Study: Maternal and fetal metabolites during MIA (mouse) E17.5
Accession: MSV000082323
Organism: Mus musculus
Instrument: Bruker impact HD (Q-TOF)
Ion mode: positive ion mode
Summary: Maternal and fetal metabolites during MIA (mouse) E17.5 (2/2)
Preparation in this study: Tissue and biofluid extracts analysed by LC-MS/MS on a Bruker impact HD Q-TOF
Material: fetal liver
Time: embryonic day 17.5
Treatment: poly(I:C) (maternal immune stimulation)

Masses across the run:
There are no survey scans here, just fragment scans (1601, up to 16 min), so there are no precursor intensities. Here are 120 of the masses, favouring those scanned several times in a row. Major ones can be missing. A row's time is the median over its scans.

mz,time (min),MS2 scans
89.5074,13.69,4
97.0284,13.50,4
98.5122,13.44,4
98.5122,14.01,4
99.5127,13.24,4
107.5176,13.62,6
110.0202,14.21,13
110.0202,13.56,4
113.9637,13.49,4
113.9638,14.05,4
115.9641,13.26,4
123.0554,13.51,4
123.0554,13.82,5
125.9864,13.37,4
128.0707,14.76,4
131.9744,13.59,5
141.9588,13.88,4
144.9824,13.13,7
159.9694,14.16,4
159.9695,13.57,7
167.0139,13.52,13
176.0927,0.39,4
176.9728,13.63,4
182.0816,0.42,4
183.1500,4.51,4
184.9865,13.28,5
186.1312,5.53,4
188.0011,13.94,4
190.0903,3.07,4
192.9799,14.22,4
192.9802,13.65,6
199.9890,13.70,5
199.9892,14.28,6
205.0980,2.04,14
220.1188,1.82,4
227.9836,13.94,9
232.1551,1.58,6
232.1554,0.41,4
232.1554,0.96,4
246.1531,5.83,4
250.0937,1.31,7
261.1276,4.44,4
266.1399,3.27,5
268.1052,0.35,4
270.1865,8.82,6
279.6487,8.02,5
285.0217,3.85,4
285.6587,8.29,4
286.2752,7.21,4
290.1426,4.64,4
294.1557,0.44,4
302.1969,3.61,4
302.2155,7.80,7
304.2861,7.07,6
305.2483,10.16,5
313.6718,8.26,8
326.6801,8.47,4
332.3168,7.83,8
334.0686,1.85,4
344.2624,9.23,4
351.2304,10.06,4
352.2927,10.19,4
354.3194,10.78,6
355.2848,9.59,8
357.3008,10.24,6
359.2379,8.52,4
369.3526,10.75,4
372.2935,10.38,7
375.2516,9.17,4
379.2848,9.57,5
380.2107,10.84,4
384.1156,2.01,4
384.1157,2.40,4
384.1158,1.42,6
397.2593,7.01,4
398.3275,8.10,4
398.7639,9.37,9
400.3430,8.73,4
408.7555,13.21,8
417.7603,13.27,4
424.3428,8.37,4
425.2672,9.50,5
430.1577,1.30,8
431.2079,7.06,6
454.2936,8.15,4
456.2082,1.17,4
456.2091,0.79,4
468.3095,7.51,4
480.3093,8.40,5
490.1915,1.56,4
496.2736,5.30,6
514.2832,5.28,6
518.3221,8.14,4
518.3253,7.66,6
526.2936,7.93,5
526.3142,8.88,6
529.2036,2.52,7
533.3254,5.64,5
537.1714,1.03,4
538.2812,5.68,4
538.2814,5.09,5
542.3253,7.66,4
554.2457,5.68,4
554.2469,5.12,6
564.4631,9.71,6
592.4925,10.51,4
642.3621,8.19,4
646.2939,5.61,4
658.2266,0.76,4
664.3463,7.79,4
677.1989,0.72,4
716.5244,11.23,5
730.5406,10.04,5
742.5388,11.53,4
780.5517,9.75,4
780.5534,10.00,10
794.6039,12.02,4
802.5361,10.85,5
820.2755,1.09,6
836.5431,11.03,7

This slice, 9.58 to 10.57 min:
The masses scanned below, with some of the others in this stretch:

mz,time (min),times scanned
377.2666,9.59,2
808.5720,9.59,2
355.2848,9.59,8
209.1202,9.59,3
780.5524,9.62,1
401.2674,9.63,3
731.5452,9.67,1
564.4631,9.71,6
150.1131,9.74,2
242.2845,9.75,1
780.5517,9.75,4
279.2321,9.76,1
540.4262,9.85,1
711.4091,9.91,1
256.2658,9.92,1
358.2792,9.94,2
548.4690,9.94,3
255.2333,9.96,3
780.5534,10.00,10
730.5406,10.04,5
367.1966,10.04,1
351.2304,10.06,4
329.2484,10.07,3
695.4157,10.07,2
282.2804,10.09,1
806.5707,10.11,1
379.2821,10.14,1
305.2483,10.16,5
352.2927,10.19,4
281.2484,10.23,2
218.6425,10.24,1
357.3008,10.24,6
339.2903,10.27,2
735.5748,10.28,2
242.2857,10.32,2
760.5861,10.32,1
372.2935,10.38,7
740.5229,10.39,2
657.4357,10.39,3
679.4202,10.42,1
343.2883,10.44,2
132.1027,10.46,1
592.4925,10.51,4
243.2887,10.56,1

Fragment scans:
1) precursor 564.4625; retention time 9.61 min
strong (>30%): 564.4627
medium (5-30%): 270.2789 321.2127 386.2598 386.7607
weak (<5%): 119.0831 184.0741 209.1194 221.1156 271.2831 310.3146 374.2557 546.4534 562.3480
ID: Neutral losses: H2O to 546.4534.

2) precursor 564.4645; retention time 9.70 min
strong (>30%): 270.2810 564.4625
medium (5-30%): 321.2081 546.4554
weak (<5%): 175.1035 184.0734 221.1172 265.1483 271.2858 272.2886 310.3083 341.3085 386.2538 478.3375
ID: Neutral losses: H2O to 546.4554. Formula candidates: C34H62NO5+, score 0.89. If right, neutral C34H61NO5, [M+H]+. If C34H62NO5+: peaks explained: 546.4554 C34H60NO4+, 321.2081 C19H29O4+, 270.2810 C17H36NO+, 221.1172 C13H17O3+.

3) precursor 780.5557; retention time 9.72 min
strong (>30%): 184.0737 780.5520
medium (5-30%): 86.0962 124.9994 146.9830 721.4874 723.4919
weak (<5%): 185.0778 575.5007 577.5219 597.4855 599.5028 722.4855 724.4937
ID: Best ion formula, uncertain: C42H80NNaO8P+. Likely class: Glycerophospholipids.
Annotated peaks: 86.0962 = C5H12N+ | 146.9830 = C2H5NaO4P+ | 723.4919 = C39H73NaO8P+ (C3H7N lost) | 780.5520 = precursor

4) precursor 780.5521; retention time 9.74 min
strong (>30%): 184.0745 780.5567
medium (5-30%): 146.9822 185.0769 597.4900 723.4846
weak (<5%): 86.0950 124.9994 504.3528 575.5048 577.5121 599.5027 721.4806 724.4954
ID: Best ion formula, uncertain: C42H80NNaO8P+.
Annotated peaks: 146.9822 = C2H5NaO4P+ | 721.4806 = C39H71NaO8P+ (C3H9N lost) | 780.5567 = precursor

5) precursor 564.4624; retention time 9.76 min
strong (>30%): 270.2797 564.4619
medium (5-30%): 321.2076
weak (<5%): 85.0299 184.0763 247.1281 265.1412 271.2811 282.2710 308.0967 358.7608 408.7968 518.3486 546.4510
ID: Best ion formula, uncertain: C34H62NO5+.
Annotated peaks: 184.0763 = C12H10NO+ | 270.2797 = C17H36NO+ | 321.2076 = C19H29O4+ | 546.4510 = C34H60NO4+ (H2O lost) | 564.4619 = precursor

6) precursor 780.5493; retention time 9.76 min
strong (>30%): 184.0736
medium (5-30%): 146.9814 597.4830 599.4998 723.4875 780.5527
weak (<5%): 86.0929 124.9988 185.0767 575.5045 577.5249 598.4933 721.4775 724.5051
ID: Best ion formula, uncertain: C42H80NNaO8P+. Likely class: Glycerophospholipids.
Annotated peaks: 146.9814 = C2H5NaO4P+ | 721.4775 = C39H71NaO8P+ (C3H9N lost) | 780.5527 = precursor

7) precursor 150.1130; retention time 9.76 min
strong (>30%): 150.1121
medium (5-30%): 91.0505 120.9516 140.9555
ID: Best ion formula, uncertain: C6H16NO3+.

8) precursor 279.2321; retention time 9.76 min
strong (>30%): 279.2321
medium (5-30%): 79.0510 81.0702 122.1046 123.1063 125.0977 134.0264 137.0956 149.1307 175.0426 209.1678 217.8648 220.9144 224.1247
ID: Best ion formula, uncertain: C18H31O2+.

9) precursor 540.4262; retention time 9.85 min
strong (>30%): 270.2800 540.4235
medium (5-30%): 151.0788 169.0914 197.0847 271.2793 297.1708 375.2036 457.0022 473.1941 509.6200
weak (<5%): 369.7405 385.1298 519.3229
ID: Best ion formula, uncertain: C31H58NO6+.
Annotated peaks: 197.0847 = C13H11NO+• | 270.2800 = C17H36NO+ | 297.1708 = C16H25O5+ | 540.4235 = precursor

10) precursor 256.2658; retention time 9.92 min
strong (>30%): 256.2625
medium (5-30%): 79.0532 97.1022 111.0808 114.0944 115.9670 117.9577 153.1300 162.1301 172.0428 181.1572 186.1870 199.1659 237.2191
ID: Best ion formula, uncertain: C16H34NO+. This scan alone may not settle the call.

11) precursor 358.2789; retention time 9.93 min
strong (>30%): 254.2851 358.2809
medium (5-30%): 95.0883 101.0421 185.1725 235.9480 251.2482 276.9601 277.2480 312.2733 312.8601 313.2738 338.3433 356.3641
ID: Neutral losses: CH2O2 to 312.2733.

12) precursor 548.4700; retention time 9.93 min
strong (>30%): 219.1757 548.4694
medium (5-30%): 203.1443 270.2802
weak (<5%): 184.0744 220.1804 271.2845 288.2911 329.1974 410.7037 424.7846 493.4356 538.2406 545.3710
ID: Formula candidates: C34H62NO4+, score 0.43.

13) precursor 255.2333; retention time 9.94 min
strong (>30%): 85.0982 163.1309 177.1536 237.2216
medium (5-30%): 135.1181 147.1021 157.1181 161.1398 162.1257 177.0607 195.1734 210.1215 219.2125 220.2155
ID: Best ion formula, uncertain: C16H31O2+.

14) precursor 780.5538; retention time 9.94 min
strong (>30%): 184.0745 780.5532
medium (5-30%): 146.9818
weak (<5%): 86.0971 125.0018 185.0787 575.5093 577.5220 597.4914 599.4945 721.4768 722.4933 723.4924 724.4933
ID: Best ion formula, uncertain: C42H80NNaO8P+. Likely class: Glycerophospholipids.
Annotated peaks: 146.9818 = C2H5NaO4P+ | 723.4924 = C39H73NaO8P+ (C3H7N lost) | 780.5532 = precursor

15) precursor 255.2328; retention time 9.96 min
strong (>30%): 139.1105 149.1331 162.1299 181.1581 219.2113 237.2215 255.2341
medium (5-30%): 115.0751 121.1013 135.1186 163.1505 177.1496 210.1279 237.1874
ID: Ion formula C16H31O2+; adduct and structure open.

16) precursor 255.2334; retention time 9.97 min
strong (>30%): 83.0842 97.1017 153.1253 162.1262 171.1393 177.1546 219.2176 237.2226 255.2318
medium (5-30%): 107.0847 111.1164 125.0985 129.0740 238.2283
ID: Best ion formula, uncertain: C16H31O2+.

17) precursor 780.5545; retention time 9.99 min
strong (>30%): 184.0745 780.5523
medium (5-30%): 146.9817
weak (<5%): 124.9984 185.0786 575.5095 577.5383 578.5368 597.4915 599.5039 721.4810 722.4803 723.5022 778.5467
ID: Best ion formula, uncertain: C42H80NNaO8P+. Likely class: Glycerophospholipids.
Annotated peaks: 146.9817 = C2H5NaO4P+ | 780.5523 = precursor

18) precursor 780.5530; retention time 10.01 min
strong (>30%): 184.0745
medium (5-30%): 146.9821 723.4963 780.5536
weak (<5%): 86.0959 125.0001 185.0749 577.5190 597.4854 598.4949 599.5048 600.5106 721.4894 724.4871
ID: Best ion formula, uncertain: C42H80NNaO8P+. Likely class: Glycerophospholipids.
Annotated peaks: 146.9821 = C2H5NaO4P+ | 723.4963 = C39H73NaO8P+ (C3H7N lost) | 780.5536 = precursor

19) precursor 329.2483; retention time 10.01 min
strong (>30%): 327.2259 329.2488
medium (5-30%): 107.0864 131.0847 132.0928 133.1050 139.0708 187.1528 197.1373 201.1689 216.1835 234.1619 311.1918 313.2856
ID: Best ion formula, uncertain: C22H33O2+. Some main peaks are unassigned, so the spectrum may be mixed.

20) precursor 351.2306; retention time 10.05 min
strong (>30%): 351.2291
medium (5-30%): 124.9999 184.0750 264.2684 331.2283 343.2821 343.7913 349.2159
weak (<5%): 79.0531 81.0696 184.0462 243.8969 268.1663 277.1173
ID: Fragments with one fitting formula: 81.0696 C6H9+.

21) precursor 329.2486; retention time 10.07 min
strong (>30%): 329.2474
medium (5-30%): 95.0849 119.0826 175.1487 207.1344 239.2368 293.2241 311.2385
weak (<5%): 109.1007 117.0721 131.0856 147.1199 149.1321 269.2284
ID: Ion formula C22H33O2+; adduct and structure open.

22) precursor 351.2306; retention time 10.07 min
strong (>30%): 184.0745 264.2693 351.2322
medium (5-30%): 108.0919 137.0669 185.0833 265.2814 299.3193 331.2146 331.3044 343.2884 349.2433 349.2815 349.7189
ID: Not annotated.

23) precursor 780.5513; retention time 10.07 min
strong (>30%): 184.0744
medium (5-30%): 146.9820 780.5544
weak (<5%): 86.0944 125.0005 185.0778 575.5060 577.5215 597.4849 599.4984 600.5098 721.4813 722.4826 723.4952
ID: Best ion formula, uncertain: C42H80NNaO8P+.
Annotated peaks: 146.9820 = C2H5NaO4P+ | 721.4813 = C39H71NaO8P+ (C3H9N lost) | 723.4952 = C39H73NaO8P+ (C3H7N lost) | 780.5544 = precursor

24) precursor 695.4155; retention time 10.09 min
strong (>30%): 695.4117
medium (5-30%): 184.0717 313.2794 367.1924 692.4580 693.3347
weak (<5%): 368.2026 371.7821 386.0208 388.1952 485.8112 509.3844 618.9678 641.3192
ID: No annotation.

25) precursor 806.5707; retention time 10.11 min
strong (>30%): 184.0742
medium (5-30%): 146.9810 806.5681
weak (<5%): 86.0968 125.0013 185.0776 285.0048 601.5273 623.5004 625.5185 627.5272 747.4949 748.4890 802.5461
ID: Ion C46H81NO8P+, likely [M+H]+ of C46H80NO8P; structure open. Likely class: Glycerophospholipids.
Annotated peaks: 184.0742 = C5H15NO4P+ | 806.5681 = precursor

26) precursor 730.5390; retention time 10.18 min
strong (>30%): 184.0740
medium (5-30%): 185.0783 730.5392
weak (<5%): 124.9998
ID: Ion C40H77NO8P+, likely [M+H]+ of C40H76NO8P; structure open. Likely class: Glycerophospholipids.
Annotated peaks: 184.0740 = C5H15NO4P+ | 730.5392 = precursor

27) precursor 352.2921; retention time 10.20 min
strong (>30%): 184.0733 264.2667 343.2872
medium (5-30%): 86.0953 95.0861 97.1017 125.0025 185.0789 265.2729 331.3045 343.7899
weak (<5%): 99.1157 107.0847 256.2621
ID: Fragments with one fitting formula: 97.1017 C7H13+, 95.0861 C7H11+.

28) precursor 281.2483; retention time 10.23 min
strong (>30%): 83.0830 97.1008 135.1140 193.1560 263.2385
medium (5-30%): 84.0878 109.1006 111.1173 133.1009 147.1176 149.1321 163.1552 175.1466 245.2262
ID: Ion formula C18H33O2+; adduct and structure open.
Annotated peaks: 97.1008 = C7H13+ | 109.1006 = C8H13+ | 111.1173 = C8H15+ | 133.1009 = C10H13+ | 147.1176 = C11H15+ | 149.1321 = C11H17+ | 245.2262 = C18H29+ (2 H2O lost) | 263.2385 = C18H31O+ (H2O lost)

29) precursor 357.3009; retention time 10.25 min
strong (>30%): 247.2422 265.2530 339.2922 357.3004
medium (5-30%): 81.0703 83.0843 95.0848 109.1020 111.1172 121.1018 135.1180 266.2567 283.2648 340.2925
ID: MG 18:1, C21H40O4, [M+H]+ (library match). Compound class: monoacylglycerol.
Annotated peaks: 81.0703 = C6H9+ | 95.0848 = C7H11+ | 109.1020 = C8H13+ | 111.1172 = C8H15+ | 121.1018 = C9H13+ | 135.1180 = C10H15+ | 247.2422 = C18H31+ | 265.2530 = C18H33O+ (C3H8O3 lost) | 283.2648 = C18H35O2+ (C3H6O2 lost) | 357.3004 = precursor

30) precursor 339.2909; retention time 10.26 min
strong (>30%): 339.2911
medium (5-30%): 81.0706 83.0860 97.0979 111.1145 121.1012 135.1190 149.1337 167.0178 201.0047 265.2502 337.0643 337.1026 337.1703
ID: Best ion formula, uncertain: C21H39O3+.

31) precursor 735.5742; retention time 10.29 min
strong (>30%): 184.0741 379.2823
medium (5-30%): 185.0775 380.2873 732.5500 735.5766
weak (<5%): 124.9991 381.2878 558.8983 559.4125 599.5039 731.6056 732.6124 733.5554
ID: Elutes with scan 29, and together they fit one molecule, C21H40O4, as [M+H]+ there and [2M+Na]+ here. From this scan alone: Formula candidates: C39H79N2O10+, score 0.08.

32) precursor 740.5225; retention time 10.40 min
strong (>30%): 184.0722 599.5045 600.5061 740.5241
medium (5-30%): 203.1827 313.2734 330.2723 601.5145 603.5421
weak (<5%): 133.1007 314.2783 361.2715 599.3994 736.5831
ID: Ion formula C41H75NO8P+; adduct and structure open.
Annotated peaks: 133.1007 = C10H13+ | 184.0722 = C5H15NO4P+ | 313.2734 = C19H37O3+ | 361.2715 = C23H37O3+ | 599.5045 = C39H67O4+ | 740.5241 = precursor

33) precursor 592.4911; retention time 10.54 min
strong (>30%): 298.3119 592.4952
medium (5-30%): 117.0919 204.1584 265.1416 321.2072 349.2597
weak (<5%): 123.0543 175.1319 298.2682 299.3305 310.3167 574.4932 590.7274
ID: Best ion formula, uncertain: C36H66NO5+. This scan alone may not settle the call.
Annotated peaks: 117.0919 = C6H13O2+ | 175.1319 = C9H19O3+ | 204.1584 = C10H22NO3+ | 298.3119 = C19H40NO+ | 299.3305 = C20H43O+ | 321.2072 = C19H29O4+ | 349.2597 = C21H35NO3+• | 592.4952 = precursor

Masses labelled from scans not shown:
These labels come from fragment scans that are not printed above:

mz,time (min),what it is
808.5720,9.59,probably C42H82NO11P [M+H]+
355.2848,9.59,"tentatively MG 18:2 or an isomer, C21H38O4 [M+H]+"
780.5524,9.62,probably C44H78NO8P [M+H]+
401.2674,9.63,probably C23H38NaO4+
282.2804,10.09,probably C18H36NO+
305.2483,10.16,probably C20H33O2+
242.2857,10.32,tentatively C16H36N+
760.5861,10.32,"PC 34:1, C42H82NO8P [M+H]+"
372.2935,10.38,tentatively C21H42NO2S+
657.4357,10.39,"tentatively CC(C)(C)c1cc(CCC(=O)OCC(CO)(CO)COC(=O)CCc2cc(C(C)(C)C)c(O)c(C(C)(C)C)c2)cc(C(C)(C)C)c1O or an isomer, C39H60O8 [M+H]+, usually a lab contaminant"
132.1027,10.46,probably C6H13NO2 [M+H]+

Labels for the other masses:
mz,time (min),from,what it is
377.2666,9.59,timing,probably [M+Na]+ of the molecule that gives 355.2848 (tentatively MG 18:2 or an isomer)
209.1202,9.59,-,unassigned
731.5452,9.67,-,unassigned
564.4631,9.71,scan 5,tentatively C34H62NO5+
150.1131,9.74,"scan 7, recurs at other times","tentatively C6H16NO3+ (perhaps background, or a peak's tail)"
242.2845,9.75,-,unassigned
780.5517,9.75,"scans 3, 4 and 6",tentatively C42H80NNaO8P+
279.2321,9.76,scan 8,tentatively C18H31O2+
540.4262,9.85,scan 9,tentatively C31H58NO6+
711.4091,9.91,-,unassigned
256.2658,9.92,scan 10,tentatively C16H34NO+
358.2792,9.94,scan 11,unassigned
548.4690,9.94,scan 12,unassigned
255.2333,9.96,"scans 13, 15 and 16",tentatively C16H31O2+
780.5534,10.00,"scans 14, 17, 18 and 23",tentatively C42H80NNaO8P+
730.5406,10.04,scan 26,probably C40H76NO8P [M+H]+
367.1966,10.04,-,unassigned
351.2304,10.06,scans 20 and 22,unassigned
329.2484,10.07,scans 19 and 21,tentatively C22H33O2+ (the spectrum may be mixed)
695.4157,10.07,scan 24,unassigned
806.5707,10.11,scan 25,probably C46H80NO8P [M+H]+
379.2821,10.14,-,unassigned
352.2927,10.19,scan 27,unassigned
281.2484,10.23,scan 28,C18H33O2+
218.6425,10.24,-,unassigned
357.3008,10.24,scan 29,"putatively MG 18:1, C21H40O4 [M+H]+"
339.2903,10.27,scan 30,tentatively C21H39O3+
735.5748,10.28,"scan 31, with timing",probably [2M+Na]+ of the molecule that gives 357.3008 (putatively MG 18:1)
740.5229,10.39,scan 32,C41H75NO8P+
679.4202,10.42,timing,"probably [M+Na]+ of the molecule that gives 657.4357 (C39H60O8), usually a lab contaminant"
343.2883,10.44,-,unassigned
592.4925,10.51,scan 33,tentatively C36H66NO5+
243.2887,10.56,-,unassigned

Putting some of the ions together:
- At 9.59 min, 2 masses probably come from one molecule, tentatively MG 18:2 or an isomer (C21H38O4): 355.2848 [M+H]+ and 377.2666 [M+Na]+.
- At 10.24 min, 2 masses probably come from one molecule, putatively MG 18:1 (C21H40O4): 357.3008 [M+H]+ and 735.5748 [2M+Na]+.
- At 10.39 min, 2 masses probably come from one molecule, tentatively CC(C)(C)c1cc(CCC(=O)OCC(CO)(CO)COC(=O)CCc2cc(C(C)(C)C)c(O)c(C(C)(C)C)c2)cc(C(C)(C)C)c1O or an isomer (C39H60O8), usually a lab contaminant: 657.4357 [M+H]+ and 679.4202 [M+Na]+.